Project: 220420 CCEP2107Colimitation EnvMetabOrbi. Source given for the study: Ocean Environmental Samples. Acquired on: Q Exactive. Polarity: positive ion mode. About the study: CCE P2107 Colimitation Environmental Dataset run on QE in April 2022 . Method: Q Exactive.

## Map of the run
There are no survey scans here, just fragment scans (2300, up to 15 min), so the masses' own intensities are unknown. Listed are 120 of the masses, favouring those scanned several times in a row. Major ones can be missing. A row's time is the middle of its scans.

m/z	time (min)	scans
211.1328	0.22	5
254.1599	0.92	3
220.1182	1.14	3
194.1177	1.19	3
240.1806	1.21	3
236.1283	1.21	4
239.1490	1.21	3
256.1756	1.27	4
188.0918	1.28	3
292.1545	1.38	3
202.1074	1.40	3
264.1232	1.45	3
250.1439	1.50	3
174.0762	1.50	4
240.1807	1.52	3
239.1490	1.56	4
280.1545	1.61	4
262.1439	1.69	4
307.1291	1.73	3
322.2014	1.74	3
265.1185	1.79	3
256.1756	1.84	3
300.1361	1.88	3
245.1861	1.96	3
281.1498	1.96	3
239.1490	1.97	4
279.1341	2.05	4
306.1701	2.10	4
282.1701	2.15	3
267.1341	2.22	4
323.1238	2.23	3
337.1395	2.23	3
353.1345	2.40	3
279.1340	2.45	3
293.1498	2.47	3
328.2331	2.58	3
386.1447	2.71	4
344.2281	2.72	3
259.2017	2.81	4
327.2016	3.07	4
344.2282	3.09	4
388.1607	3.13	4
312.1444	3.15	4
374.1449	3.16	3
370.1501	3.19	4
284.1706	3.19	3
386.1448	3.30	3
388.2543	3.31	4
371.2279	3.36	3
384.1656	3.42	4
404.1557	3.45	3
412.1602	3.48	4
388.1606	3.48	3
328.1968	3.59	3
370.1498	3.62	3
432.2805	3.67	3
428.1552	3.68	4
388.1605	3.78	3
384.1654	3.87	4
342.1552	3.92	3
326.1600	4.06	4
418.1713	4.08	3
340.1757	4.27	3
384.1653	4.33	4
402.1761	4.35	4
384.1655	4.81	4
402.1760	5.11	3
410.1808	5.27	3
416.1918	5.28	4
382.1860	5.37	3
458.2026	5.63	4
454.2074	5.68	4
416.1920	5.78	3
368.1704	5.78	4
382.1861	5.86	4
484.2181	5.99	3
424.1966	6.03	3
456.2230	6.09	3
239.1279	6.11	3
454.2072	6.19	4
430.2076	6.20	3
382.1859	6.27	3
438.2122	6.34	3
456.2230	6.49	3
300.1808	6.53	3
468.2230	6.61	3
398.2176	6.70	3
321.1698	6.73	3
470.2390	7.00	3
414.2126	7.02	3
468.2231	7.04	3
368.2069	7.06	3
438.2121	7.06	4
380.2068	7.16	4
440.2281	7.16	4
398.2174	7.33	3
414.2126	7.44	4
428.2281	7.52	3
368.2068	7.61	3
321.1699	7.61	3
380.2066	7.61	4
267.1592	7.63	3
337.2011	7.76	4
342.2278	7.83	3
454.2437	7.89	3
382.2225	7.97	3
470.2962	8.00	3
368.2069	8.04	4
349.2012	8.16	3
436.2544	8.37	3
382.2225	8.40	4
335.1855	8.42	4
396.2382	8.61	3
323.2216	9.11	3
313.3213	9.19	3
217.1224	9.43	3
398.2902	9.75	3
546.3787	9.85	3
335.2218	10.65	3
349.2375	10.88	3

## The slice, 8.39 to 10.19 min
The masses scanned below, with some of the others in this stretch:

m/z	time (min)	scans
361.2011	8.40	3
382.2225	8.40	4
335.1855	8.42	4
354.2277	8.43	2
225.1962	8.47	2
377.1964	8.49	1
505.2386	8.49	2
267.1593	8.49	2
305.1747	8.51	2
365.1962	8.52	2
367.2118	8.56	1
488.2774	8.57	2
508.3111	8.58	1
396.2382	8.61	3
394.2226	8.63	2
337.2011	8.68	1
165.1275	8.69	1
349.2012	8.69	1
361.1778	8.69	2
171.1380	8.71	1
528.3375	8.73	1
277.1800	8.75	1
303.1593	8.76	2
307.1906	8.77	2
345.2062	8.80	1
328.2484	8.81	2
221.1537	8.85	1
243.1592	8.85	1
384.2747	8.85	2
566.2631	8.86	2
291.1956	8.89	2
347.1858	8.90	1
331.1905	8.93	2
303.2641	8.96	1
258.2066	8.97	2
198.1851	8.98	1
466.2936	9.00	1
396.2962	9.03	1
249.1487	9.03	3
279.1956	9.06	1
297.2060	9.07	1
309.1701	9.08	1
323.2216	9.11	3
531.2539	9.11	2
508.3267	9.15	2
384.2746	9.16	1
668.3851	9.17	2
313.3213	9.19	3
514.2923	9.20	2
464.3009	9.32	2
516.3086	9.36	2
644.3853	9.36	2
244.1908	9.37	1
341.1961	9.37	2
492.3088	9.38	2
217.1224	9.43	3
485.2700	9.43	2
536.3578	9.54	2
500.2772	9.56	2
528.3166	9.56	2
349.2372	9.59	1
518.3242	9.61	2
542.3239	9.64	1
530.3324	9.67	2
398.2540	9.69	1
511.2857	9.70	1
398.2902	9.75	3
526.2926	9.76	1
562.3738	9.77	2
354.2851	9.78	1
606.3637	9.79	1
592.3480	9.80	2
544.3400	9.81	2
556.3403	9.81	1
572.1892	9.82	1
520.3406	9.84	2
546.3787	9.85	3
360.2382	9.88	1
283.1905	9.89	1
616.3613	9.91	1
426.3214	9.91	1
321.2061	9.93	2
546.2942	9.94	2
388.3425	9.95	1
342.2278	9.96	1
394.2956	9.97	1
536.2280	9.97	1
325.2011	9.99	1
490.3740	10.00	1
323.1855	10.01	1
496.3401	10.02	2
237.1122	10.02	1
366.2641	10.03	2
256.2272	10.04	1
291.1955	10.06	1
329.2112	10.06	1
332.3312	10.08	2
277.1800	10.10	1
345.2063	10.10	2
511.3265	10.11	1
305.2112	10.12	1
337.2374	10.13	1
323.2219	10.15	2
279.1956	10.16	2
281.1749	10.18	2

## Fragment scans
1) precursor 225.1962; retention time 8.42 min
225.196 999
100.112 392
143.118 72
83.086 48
Dicyclohexylurea, O=C(NC1CCCCC1)NC1CCCCC1; C13H24N2O, [M+H]+. No standard was run. Estimated probability 0.98. Likely class: Organic carbonic acids and derivatives.
Peak formulas, by exact mass: 83.086 C6H11+ (*C1CCCCC1); 100.112 C6H14N+ (*NC1CCCCC1); 143.118 C7H15N2O+ (*NC(=O)NC1CCCCC1); 225.196 C13H25N2O+ precursor
Possible structures for C13H24N2O [M+H]+ (probability): Dicyclohexylurea, O=C(NC1CCCCC1)NC1CCCCC1, p=0.98; other, p=0.02

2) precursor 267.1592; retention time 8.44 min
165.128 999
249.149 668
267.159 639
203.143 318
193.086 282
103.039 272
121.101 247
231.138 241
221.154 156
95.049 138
Ion formula C15H23O4+; adduct and structure open. Estimated probability 1.00.
Peak formulas, by exact mass: 95.049 C6H7O+; 103.039 C4H7O3+; 121.101 C9H13+; 165.128 C11H17O+; 193.086 C11H13O3+ loss of C4H10O; 203.143 C14H19O+ loss of CH2O2 + H2O; 221.154 C14H21O2+ loss of CH2O2; 231.138 C15H19O2+ loss of 2 H2O; 249.149 C15H21O3+ loss of H2O; 267.159 C15H23O4+ precursor

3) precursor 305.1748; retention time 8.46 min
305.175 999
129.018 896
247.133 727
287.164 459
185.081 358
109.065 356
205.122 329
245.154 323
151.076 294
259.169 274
Ion formula C18H25O4+; adduct and structure open. Estimated probability 1.00.
Peak formulas, by exact mass: 109.065 C7H9O+; 129.018 C5H5O4+; 151.076 C9H11O2+; 185.081 C9H13O4+; 205.122 C13H17O2+; 245.154 C16H21O2+ loss of C2H4O2; 247.133 C15H19O3+ loss of C3H6O; 259.169 C17H23O2+ loss of CH2O2; 287.164 C18H23O3+ loss of H2O; 305.175 C18H25O4+ precursor

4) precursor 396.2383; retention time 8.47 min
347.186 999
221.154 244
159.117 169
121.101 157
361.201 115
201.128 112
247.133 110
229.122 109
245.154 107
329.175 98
Likely formula C21H30O6 ([M+NH4]+, ion C21H34NO6+). Estimated probability 0.98.
Peak formulas, by exact mass: 121.101 C9H13+; 159.117 C12H15+; 201.128 C14H17O+; 221.154 C14H21O2+; 245.154 C16H21O2+; 247.133 C15H19O3+; 329.175 C20H25O4+; 347.186 C20H27O5+; 361.201 C21H29O5+ loss of H2O + NH3

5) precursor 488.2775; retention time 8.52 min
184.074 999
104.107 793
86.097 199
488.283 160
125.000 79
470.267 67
[M+H]+ of LPC 16:4, C24H42NO7P (rule-based lipid annotation).
Peak formulas, by exact mass: 86.097 C5H12N+; 104.107 C5H14NO+; 125.000 C2H6O4P+; 184.074 C5H15NO4P+; 470.267 C24H41NO6P+ loss of H2O; 488.283 C24H43NO7P+ precursor

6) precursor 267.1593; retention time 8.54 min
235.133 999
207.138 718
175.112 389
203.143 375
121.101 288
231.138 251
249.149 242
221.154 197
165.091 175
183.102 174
Ion formula C15H23O4+; adduct and structure open. Estimated probability 1.00.
Peak formulas, by exact mass: 121.101 C9H13+; 165.091 C10H13O2+; 175.112 C12H15O+ loss of C3H8O3; 183.102 C10H15O3+ loss of C5H8O; 203.143 C14H19O+ loss of CH2O2 + H2O; 207.138 C13H19O2+ loss of C2H4O2; 221.154 C14H21O2+ loss of CH2O2; 231.138 C15H19O2+ loss of 2 H2O; 235.133 C14H19O3+ loss of CH4O; 249.149 C15H21O3+ loss of H2O

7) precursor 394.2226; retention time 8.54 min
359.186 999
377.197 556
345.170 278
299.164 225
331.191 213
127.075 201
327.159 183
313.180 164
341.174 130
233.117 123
Likely formula C21H28O6 ([M+NH4]+, ion C21H32NO6+). Estimated probability 0.94.
Peak formulas, by exact mass: 127.075 C7H11O2+; 233.117 C14H17O3+; 299.164 C19H23O3+; 313.180 C20H25O3+; 327.159 C20H23O4+; 331.191 C20H27O4+ loss of CH5NO2; 341.174 C21H25O4+ loss of 2 H2O + NH3; 345.170 C20H25O5+; 359.186 C21H27O5+ loss of H2O + NH3; 377.197 C21H29O6+ loss of NH3

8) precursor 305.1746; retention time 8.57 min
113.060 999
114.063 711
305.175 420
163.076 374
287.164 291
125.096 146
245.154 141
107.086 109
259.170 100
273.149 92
Ion formula C18H25O4+; adduct and structure open. Estimated probability 0.99.
Peak formulas, by exact mass: 107.086 C8H11+; 113.060 C6H9O2+; 125.096 C8H13O+; 163.076 C10H11O2+; 245.154 C16H21O2+ loss of C2H4O2; 259.170 C17H23O2+ loss of CH2O2; 273.149 C17H21O3+ loss of CH4O; 287.164 C18H23O3+ loss of H2O; 305.175 C18H25O4+ precursor

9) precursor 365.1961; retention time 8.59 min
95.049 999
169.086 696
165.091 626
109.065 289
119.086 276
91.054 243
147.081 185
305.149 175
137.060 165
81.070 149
Ion formula C20H29O6+; adduct and structure open. Estimated probability 1.00.
Peak formulas, by exact mass: 81.070 C6H9+; 91.054 C7H7+; 95.049 C6H7O+; 109.065 C7H9O+; 119.086 C9H11+; 137.060 C8H9O2+; 147.081 C10H11O+; 165.091 C10H13O2+; 169.086 C9H13O3+

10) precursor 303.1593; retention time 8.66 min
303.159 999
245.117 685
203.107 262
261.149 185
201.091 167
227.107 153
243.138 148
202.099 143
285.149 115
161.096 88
Ion formula C18H23O4+; adduct and structure open. Estimated probability 1.00.
Peak formulas, by exact mass: 161.096 C11H13O+; 201.091 C13H13O2+; 202.099 C13H14O2+•; 203.107 C13H15O2+; 227.107 C15H15O2+ loss of C3H8O2; 243.138 C16H19O2+ loss of C2H4O2; 245.117 C15H17O3+ loss of C3H6O; 261.149 C16H21O3+ loss of C2H2O; 285.149 C18H21O3+ loss of H2O; 303.159 C18H23O4+ precursor

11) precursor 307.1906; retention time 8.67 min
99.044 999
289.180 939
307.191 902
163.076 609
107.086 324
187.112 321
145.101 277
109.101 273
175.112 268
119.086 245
Ion formula C18H27O4+; adduct and structure open. Estimated probability 1.00.
Peak formulas, by exact mass: 99.044 C5H7O2+; 107.086 C8H11+; 109.101 C8H13+; 119.086 C9H11+; 145.101 C11H13+; 163.076 C10H11O2+; 175.112 C12H15O+; 187.112 C13H15O+; 289.180 C18H25O3+ loss of H2O; 307.191 C18H27O4+ precursor

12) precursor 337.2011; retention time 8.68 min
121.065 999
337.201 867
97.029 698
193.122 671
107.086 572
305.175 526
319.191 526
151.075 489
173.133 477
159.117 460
Ion formula C19H29O5+; adduct and structure open. Estimated probability 0.91.
Peak formulas, by exact mass: 97.029 C5H5O2+; 107.086 C8H11+; 121.065 C8H9O+; 151.075 C9H11O2+; 159.117 C12H15+; 173.133 C13H17+; 193.122 C12H17O2+; 305.175 C18H25O4+ loss of CH4O; 319.191 C19H27O4+ loss of H2O; 337.201 C19H29O5+ precursor

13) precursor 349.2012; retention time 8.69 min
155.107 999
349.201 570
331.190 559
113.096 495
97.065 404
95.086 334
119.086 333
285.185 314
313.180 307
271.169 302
Ion formula C20H29O5+; adduct and structure open. Estimated probability 1.00.
Peak formulas, by exact mass: 95.086 C7H11+; 97.065 C6H9O+; 113.096 C7H13O+; 119.086 C9H11+; 155.107 C9H15O2+; 271.169 C18H23O2+ loss of C2H6O3; 285.185 C19H25O2+ loss of CH2O2 + H2O; 313.180 C20H25O3+ loss of 2 H2O; 331.190 C20H27O4+ loss of H2O; 349.201 C20H29O5+ precursor

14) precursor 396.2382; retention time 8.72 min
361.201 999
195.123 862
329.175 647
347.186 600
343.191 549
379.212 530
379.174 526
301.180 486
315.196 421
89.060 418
Likely formula C21H30O6 ([M+NH4]+, ion C21H34NO6+). Estimated probability 0.95.
Peak formulas, by exact mass: 195.123 C8H19O5+; 301.180 C19H25O3+; 315.196 C20H27O3+; 329.175 C20H25O4+; 343.191 C21H27O4+ loss of 2 H2O + NH3; 347.186 C20H27O5+; 361.201 C21H29O5+ loss of H2O + NH3; 379.212 C21H31O6+ loss of NH3

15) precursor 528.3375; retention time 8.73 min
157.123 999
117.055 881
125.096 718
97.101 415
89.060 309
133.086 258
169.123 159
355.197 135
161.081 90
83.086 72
Likely formula C24H46O11 ([M+NH4]+, ion C24H50NO11+). Estimated probability 0.99.
Peak formulas, by exact mass: 83.086 C6H11+; 89.060 C4H9O2+; 97.101 C7H13+; 117.055 C5H9O3+; 125.096 C8H13O+; 133.086 C6H13O3+; 157.123 C9H17O2+; 161.081 C7H13O4+; 169.123 C10H17O2+; 355.197 C15H31O9+

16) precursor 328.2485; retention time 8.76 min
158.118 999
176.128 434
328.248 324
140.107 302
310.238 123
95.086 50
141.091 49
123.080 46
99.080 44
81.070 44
C18H33NO4, [M+H]+: CC(C)CC1NC(=O)CCCCCCCC(C)OC(=O)CC1O or an isomer (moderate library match).
Peak formulas, by exact mass: 123.080 C8H11O+; 140.107 C8H14NO+; 158.118 C8H16NO2+; 176.128 C8H18NO3+; 310.238 C18H32NO3+ loss of H2O; 328.248 C18H34NO4+ precursor

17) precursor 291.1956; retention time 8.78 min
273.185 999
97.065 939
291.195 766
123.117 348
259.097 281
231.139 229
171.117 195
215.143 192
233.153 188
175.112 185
Ion formula C18H27O3+; adduct and structure open. Estimated probability 1.00.
Peak formulas, by exact mass: 97.065 C6H9O+; 123.117 C9H15+; 171.117 C13H15+; 175.112 C12H15O+; 215.143 C15H19O+ loss of C3H8O2; 231.139 C15H19O2+ loss of C3H8O; 233.153 C15H21O2+ loss of C3H6O; 273.185 C18H25O2+ loss of H2O; 291.195 C18H27O3+ precursor

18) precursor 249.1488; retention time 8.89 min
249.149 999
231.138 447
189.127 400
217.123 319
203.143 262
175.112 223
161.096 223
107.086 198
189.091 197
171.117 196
Likely formula C15H20O3 ([M+H]+, ion C15H21O3+). Estimated probability 0.80.
Peak formulas, by exact mass: 107.086 C8H11+; 161.096 C11H13O+ loss of C4H8O2; 171.117 C13H15+ loss of C2H6O3; 175.112 C12H15O+ loss of C3H6O2; 189.091 C12H13O2+ loss of C3H8O; 189.127 C13H17O+ loss of C2H4O2; 203.143 C14H19O+ loss of CH2O2; 217.123 C14H17O2+ loss of CH4O; 231.138 C15H19O2+ loss of H2O; 249.149 C15H21O3+ precursor

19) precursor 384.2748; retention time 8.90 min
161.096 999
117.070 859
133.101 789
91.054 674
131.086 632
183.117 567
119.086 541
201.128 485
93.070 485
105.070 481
Likely formula C21H34O5 ([M+NH4]+, ion C21H38NO5+). Estimated probability 0.98.
Peak formulas, by exact mass: 91.054 C7H7+; 93.070 C7H9+; 105.070 C8H9+; 117.070 C9H9+; 119.086 C9H11+; 131.086 C10H11+; 133.101 C10H13+; 161.096 C11H13O+; 183.117 C14H15+; 201.128 C14H17O+

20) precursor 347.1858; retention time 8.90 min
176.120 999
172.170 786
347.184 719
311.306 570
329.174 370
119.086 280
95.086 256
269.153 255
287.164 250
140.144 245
Ion formula C20H27O5+; adduct and structure open. Estimated probability 1.00.
Peak formulas, by exact mass: 95.086 C7H11+; 119.086 C9H11+; 176.120 C12H16O+•; 269.153 C18H21O2+ loss of C2H6O3; 287.164 C18H23O3+ loss of C2H4O2; 329.174 C20H25O4+ loss of H2O; 347.184 C20H27O5+ precursor

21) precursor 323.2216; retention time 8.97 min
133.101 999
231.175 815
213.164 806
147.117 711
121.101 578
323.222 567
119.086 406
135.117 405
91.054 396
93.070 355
Ion formula C19H31O4+; adduct and structure open. Estimated probability 1.00.
Peak formulas, by exact mass: 91.054 C7H7+; 93.070 C7H9+; 119.086 C9H11+; 121.101 C9H13+; 133.101 C10H13+; 135.117 C10H15+; 147.117 C11H15+; 213.164 C16H21+; 231.175 C16H23O+ loss of C3H8O3; 323.222 C19H31O4+ precursor

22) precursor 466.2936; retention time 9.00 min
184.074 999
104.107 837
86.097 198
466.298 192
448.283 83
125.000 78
LPC 14:1, C22H44NO7P, [M+H]+; lysophosphatidylcholine by its class-specific fragments.
Peak formulas, by exact mass: 86.097 C5H12N+; 104.107 C5H14NO+; 125.000 C2H6O4P+; 184.074 C5H15NO4P+; 448.283 C22H43NO6P+ loss of H2O; 466.298 C22H45NO7P+ precursor

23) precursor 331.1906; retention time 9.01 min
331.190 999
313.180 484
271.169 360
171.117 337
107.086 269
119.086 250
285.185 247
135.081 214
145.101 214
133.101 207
Ion formula C20H27O4+; adduct and structure open. Estimated probability 1.00.
Peak formulas, by exact mass: 107.086 C8H11+; 119.086 C9H11+; 133.101 C10H13+; 135.081 C9H11O+; 145.101 C11H13+; 171.117 C13H15+; 271.169 C18H23O2+ loss of C2H4O2; 285.185 C19H25O2+ loss of CH2O2; 313.180 C20H25O3+ loss of H2O; 331.190 C20H27O4+ precursor

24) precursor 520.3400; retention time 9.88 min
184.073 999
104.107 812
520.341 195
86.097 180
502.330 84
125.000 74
Level 3: LPC 18:2 | C26H50NO7P | [M+H]+. Double-bond position and branching are not determined.
Peak formulas, by exact mass: 86.097 C5H12N+; 104.107 C5H14NO+; 125.000 C2H6O4P+; 184.073 C5H15NO4P+; 502.330 C26H49NO6P+ loss of H2O; 520.341 C26H51NO7P+ precursor

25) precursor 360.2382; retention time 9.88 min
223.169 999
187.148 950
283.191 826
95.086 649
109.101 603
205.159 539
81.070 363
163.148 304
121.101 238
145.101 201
Likely formula C18H30O6 ([M+NH4]+, ion C18H34NO6+). Estimated probability 0.96.
Peak formulas, by exact mass: 81.070 C6H9+; 95.086 C7H11+; 109.101 C8H13+; 121.101 C9H13+; 145.101 C11H13+; 163.148 C12H19+; 187.148 C14H19+; 223.169 C14H23O2+; 283.191 C16H27O4+ loss of C2H7NO2

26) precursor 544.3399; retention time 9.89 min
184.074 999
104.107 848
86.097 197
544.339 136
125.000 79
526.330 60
[M+H]+ of LPC 20:4, C28H50NO7P (rule-based lipid annotation). Double-bond position and branching are not determined.
Peak formulas, by exact mass: 86.097 C5H12N+; 104.107 C5H14NO+; 125.000 C2H6O4P+; 184.074 C5H15NO4P+; 526.330 C28H49NO6P+ loss of H2O; 544.339 C28H51NO7P+ precursor

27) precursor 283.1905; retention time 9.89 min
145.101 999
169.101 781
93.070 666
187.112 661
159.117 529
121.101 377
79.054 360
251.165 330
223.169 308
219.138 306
Ion formula C16H27O4+; adduct and structure open. Estimated probability 0.99.
Peak formulas, by exact mass: 79.054 C6H7+; 93.070 C7H9+; 121.101 C9H13+; 145.101 C11H13+; 169.101 C13H13+; 187.112 C13H15O+; 219.138 C14H19O2+; 223.169 C14H23O2+ loss of C2H4O2; 251.165 C15H23O3+ loss of CH4O

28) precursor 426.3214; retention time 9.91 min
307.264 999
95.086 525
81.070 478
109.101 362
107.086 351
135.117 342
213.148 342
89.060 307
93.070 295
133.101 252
Likely formula C24H40O5 ([M+NH4]+, ion C24H44NO5+). Estimated probability 0.92.
Peak formulas, by exact mass: 81.070 C6H9+; 93.070 C7H9+; 95.086 C7H11+; 107.086 C8H11+; 109.101 C8H13+; 133.101 C10H13+; 135.117 C10H15+; 213.148 C12H21O3+; 307.264 C20H35O2+

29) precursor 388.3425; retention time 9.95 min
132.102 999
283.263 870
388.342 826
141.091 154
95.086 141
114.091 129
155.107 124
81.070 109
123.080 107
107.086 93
Likely formula C22H45NO4 ([M+H]+, ion C22H46NO4+). Estimated probability 0.91.
Peak formulas, by exact mass: 81.070 C6H9+; 95.086 C7H11+; 107.086 C8H11+; 114.091 C6H12NO+; 123.080 C8H11O+; 132.102 C6H14NO2+; 141.091 C8H13O2+; 155.107 C9H15O2+; 283.263 C18H35O2+; 388.342 C22H46NO4+ precursor
Possible structures for C22H45NO4 [M+H]+ (probability): 2-[bis(2-hydroxyethyl)amino]ethyl hexadecanoate, CCCCCCCCCCCCCCCC(=O)OCCN(CCO)CCO, p=0.43; other, p=0.57

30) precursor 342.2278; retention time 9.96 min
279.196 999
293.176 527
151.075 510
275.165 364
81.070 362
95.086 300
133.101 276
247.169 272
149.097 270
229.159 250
Likely formula C18H28O5 ([M+NH4]+, ion C18H32NO5+). Estimated probability 0.97.
Peak formulas, by exact mass: 81.070 C6H9+; 95.086 C7H11+; 133.101 C10H13+; 149.097 C10H13O+; 151.075 C9H11O2+; 229.159 C16H21O+; 247.169 C16H23O2+; 275.165 C17H23O3+; 279.196 C17H27O3+ loss of CH5NO2; 293.176 C17H25O4+

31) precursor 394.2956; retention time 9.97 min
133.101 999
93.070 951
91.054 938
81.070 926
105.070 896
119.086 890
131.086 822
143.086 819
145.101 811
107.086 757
Likely formula C23H36O4 ([M+NH4]+, ion C23H40NO4+). Estimated probability 0.86.
Peak formulas, by exact mass: 81.070 C6H9+; 91.054 C7H7+; 93.070 C7H9+; 105.070 C8H9+; 107.086 C8H11+; 119.086 C9H11+; 131.086 C10H11+; 133.101 C10H13+; 143.086 C11H11+; 145.101 C11H13+

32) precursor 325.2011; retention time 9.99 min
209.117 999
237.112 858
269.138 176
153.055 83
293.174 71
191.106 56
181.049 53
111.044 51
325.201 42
Elutes with scan 30, and the two masses fit one molecule, C18H28O5, as [M+NH4]+ there and [M+H]+ here. The ion is then C18H29O5+.
Peak formulas, by exact mass: 111.044 C6H7O2+; 153.055 C8H9O3+; 181.049 C9H9O4+; 191.106 C12H15O2+; 209.117 C12H17O3+; 237.112 C13H17O4+ loss of C5H12O; 269.138 C14H21O5+ loss of C4H8; 293.174 C17H25O4+ loss of CH4O; 325.201 C18H29O5+ precursor

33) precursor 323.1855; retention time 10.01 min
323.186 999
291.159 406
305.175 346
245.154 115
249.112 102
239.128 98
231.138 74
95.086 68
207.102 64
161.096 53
Likely formula C18H26O5 ([M+H]+, ion C18H27O5+). Estimated probability 0.97.
Peak formulas, by exact mass: 95.086 C7H11+; 161.096 C11H13O+; 207.102 C12H15O3+; 231.138 C15H19O2+ loss of C3H8O3; 239.128 C13H19O4+ loss of C5H8O; 245.154 C16H21O2+ loss of C2H6O3; 249.112 C14H17O4+ loss of C4H10O; 291.159 C17H23O4+ loss of CH4O; 305.175 C18H25O4+ loss of H2O; 323.186 C18H27O5+ precursor

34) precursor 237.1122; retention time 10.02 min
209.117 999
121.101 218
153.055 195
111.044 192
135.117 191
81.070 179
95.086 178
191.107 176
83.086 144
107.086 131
Ion formula C13H17O4+; adduct and structure open. Estimated probability 0.99.
Peak formulas, by exact mass: 81.070 C6H9+; 83.086 C6H11+; 95.086 C7H11+; 107.086 C8H11+; 111.044 C6H7O2+; 121.101 C9H13+; 135.117 C10H15+; 153.055 C8H9O3+ loss of C5H8O; 191.107 C12H15O2+ loss of CH2O2; 209.117 C12H17O3+ loss of CO

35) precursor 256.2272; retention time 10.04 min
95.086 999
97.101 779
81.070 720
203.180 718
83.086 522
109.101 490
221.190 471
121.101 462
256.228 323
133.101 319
Ion formula C15H30NO2+; adduct and structure open. Estimated probability 0.99.
Peak formulas, by exact mass: 81.070 C6H9+; 83.086 C6H11+; 95.086 C7H11+; 97.101 C7H13+; 109.101 C8H13+; 121.101 C9H13+; 133.101 C10H13+; 203.180 C15H23+ loss of 2 H2O + NH3; 221.190 C15H25O+ loss of H2O + NH3; 256.228 C15H30NO2+ precursor

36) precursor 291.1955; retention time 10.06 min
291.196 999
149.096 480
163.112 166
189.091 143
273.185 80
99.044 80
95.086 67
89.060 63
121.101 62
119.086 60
Ion formula C18H27O3+; adduct and structure open. Estimated probability 1.00.
Peak formulas, by exact mass: 95.086 C7H11+; 99.044 C5H7O2+; 119.086 C9H11+; 121.101 C9H13+; 149.096 C10H13O+; 163.112 C11H15O+; 189.091 C12H13O2+; 273.185 C18H25O2+ loss of H2O; 291.196 C18H27O3+ precursor

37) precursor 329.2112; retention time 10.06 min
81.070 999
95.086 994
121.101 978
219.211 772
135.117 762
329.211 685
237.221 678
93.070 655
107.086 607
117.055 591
Ion formula C21H29O3+; adduct and structure open. Estimated probability 0.99.
Peak formulas, by exact mass: 81.070 C6H9+; 93.070 C7H9+; 95.086 C7H11+; 107.086 C8H11+; 117.055 C5H9O3+; 121.101 C9H13+; 135.117 C10H15+; 329.211 C21H29O3+ precursor

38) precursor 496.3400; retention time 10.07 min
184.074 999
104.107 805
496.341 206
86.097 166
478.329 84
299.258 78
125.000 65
LPC 16:0, C24H50NO7P, [M+H]+; lysophosphatidylcholine by its class-specific fragments.
Peak formulas, by exact mass: 86.097 C5H12N+; 104.107 C5H14NO+; 125.000 C2H6O4P+; 184.074 C5H15NO4P+; 299.258 C18H35O3+; 478.329 C24H49NO6P+ loss of H2O; 496.341 C24H51NO7P+ precursor

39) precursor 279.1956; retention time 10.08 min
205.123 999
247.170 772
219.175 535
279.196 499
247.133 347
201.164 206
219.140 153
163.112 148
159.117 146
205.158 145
Ion formula C17H27O3+; adduct and structure open. Estimated probability 1.00.
Peak formulas, by exact mass: 159.117 C12H15+; 163.112 C11H15O+; 201.164 C15H21+ loss of C2H6O3; 205.123 C13H17O2+ loss of C4H10O; 205.158 C14H21O+ loss of C3H6O2; 219.175 C15H23O+ loss of C2H4O2; 247.170 C16H23O2+ loss of CH4O; 279.196 C17H27O3+ precursor

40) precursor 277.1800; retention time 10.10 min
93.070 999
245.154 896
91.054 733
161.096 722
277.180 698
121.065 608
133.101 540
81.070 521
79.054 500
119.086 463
Level 3: related to the [M+H-H2O]+ ion of 12,15-dihydroxy-7-methyl-8-oxabicyclo[11.3.0]hexadeca-2,10-dien-9-one, CC1CCCC=CC2CC(O)CC2C(O)C=CC(=O)O1, with +CH2 (+14.0157 Da). Ion formula C17H25O3+. Treat the relationship as a lead only.
Peak formulas, by exact mass: 79.054 C6H7+; 81.070 C6H9+; 91.054 C7H7+; 93.070 C7H9+; 119.086 C9H11+; 121.065 C8H9O+; 133.101 C10H13+; 161.096 C11H13O+; 245.154 C16H21O2+ loss of CH4O; 277.180 C17H25O3+ precursor

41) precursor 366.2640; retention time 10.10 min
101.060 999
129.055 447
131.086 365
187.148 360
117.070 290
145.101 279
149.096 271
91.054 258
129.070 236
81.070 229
Likely formula C21H32O4 ([M+NH4]+, ion C21H36NO4+). Estimated probability 0.96.
Peak formulas, by exact mass: 81.070 C6H9+; 91.054 C7H7+; 101.060 C5H9O2+; 117.070 C9H9+; 129.055 C6H9O3+; 129.070 C10H9+; 131.086 C10H11+; 145.101 C11H13+; 149.096 C10H13O+; 187.148 C14H19+

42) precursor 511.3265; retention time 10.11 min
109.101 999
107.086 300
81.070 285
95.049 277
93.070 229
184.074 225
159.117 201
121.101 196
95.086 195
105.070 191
Ion formula C28H47O8+; adduct and structure open. Estimated probability 0.99.
Peak formulas, by exact mass: 81.070 C6H9+; 93.070 C7H9+; 95.049 C6H7O+; 95.086 C7H11+; 105.070 C8H9+; 107.086 C8H11+; 109.101 C8H13+; 121.101 C9H13+; 159.117 C12H15+

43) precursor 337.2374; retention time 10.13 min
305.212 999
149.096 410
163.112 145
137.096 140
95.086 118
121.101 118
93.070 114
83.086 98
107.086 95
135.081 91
Likely formula C20H32O4 ([M+H]+, ion C20H33O4+). Estimated probability 0.94.
Peak formulas, by exact mass: 83.086 C6H11+; 93.070 C7H9+; 95.086 C7H11+; 107.086 C8H11+; 121.101 C9H13+; 135.081 C9H11O+; 137.096 C9H13O+; 149.096 C10H13O+; 163.112 C11H15O+; 305.212 C19H29O3+ loss of CH4O

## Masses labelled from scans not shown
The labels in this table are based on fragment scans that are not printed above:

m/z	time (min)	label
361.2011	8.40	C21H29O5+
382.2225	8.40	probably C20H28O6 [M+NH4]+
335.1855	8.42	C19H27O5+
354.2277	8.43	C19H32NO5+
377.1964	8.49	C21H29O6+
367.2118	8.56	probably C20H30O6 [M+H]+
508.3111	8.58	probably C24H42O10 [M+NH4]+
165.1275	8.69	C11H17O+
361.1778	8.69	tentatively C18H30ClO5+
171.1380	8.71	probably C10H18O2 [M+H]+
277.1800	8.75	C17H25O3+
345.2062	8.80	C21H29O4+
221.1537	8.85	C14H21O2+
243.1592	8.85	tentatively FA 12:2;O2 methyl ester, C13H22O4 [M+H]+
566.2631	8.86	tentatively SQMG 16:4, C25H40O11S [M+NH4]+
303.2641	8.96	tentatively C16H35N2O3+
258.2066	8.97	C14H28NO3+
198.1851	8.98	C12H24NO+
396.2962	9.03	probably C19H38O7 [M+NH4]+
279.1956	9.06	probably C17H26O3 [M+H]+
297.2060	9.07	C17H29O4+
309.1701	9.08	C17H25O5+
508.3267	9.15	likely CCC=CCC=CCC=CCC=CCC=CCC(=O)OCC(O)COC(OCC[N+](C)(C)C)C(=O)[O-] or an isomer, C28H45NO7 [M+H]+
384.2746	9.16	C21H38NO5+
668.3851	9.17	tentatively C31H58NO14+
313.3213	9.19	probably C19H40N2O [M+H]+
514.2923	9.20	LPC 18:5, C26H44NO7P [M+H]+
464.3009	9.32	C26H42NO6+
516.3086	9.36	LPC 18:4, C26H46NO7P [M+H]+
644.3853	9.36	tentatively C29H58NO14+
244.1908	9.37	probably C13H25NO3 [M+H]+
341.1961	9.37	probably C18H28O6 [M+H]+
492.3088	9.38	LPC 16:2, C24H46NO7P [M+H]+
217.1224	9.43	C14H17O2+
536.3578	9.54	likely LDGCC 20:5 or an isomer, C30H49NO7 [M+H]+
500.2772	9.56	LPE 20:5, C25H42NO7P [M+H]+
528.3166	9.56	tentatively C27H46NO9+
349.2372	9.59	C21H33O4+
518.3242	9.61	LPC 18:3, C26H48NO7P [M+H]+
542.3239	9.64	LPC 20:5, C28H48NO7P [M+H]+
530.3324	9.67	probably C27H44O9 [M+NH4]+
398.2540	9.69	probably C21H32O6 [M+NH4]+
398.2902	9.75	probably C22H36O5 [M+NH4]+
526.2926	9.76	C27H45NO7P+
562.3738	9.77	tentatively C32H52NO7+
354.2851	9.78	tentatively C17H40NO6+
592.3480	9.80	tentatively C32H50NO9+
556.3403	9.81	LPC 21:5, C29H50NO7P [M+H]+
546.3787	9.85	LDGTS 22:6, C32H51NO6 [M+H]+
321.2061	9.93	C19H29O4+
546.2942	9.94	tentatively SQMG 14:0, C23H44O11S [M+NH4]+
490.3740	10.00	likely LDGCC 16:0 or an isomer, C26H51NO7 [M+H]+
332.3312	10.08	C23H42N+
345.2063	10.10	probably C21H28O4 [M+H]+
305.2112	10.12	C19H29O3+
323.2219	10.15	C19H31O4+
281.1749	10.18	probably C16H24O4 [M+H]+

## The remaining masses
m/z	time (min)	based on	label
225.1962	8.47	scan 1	Dicyclohexylurea, C13H24N2O [M+H]+, usually a lab contaminant
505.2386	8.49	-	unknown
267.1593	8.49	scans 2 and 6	C15H23O4+
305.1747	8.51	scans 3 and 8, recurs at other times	C18H25O4+ (perhaps background, or a peak's tail)
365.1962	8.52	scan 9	C20H29O6+
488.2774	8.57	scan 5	LPC 16:4, C24H42NO7P [M+H]+
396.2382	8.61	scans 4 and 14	probably C21H30O6 [M+NH4]+
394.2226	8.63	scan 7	probably C21H28O6 [M+NH4]+
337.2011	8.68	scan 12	C19H29O5+
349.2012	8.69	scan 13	C20H29O5+
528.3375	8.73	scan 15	probably C24H46O11 [M+NH4]+, in a PEG-type series, so probably a contaminant
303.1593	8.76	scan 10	C18H23O4+
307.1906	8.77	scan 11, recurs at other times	C18H27O4+ (perhaps background, or a peak's tail)
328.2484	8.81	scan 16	tentatively CC(C)CC1NC(=O)CCCCCCCC(C)OC(=O)CC1O or an isomer, C18H33NO4 [M+H]+
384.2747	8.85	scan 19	probably C21H34O5 [M+NH4]+
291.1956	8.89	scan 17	C18H27O3+
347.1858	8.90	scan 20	C20H27O5+
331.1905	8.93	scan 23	C20H27O4+
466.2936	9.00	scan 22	LPC 14:1, C22H44NO7P [M+H]+
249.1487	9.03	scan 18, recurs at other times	probably C15H20O3 [M+H]+ (perhaps background, or a peak's tail)
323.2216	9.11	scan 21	C19H31O4+
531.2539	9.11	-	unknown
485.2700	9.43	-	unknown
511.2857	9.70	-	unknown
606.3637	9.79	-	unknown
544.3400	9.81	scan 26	LPC 20:4, C28H50NO7P [M+H]+
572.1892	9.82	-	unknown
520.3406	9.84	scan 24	LPC 18:2, C26H50NO7P [M+H]+
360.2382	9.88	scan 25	probably C18H30O6 [M+NH4]+
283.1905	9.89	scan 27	C16H27O4+
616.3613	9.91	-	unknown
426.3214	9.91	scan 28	probably C24H40O5 [M+NH4]+
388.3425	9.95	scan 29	probably C22H45NO4 [M+H]+
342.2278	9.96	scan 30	probably C18H28O5 [M+NH4]+
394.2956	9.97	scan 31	probably C23H36O4 [M+NH4]+
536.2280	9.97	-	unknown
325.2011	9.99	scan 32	tentatively C18H29O5+
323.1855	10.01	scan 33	probably C18H26O5 [M+H]+
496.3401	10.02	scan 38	LPC 16:0, C24H50NO7P [M+H]+
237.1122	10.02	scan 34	C13H17O4+
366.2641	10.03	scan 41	probably C21H32O4 [M+NH4]+
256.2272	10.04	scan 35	C15H30NO2+
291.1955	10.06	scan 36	C18H27O3+
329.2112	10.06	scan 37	C21H29O3+
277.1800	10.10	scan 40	C17H25O3+
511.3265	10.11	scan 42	C28H47O8+
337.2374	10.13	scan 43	probably C20H32O4 [M+H]+
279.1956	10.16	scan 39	C17H27O3+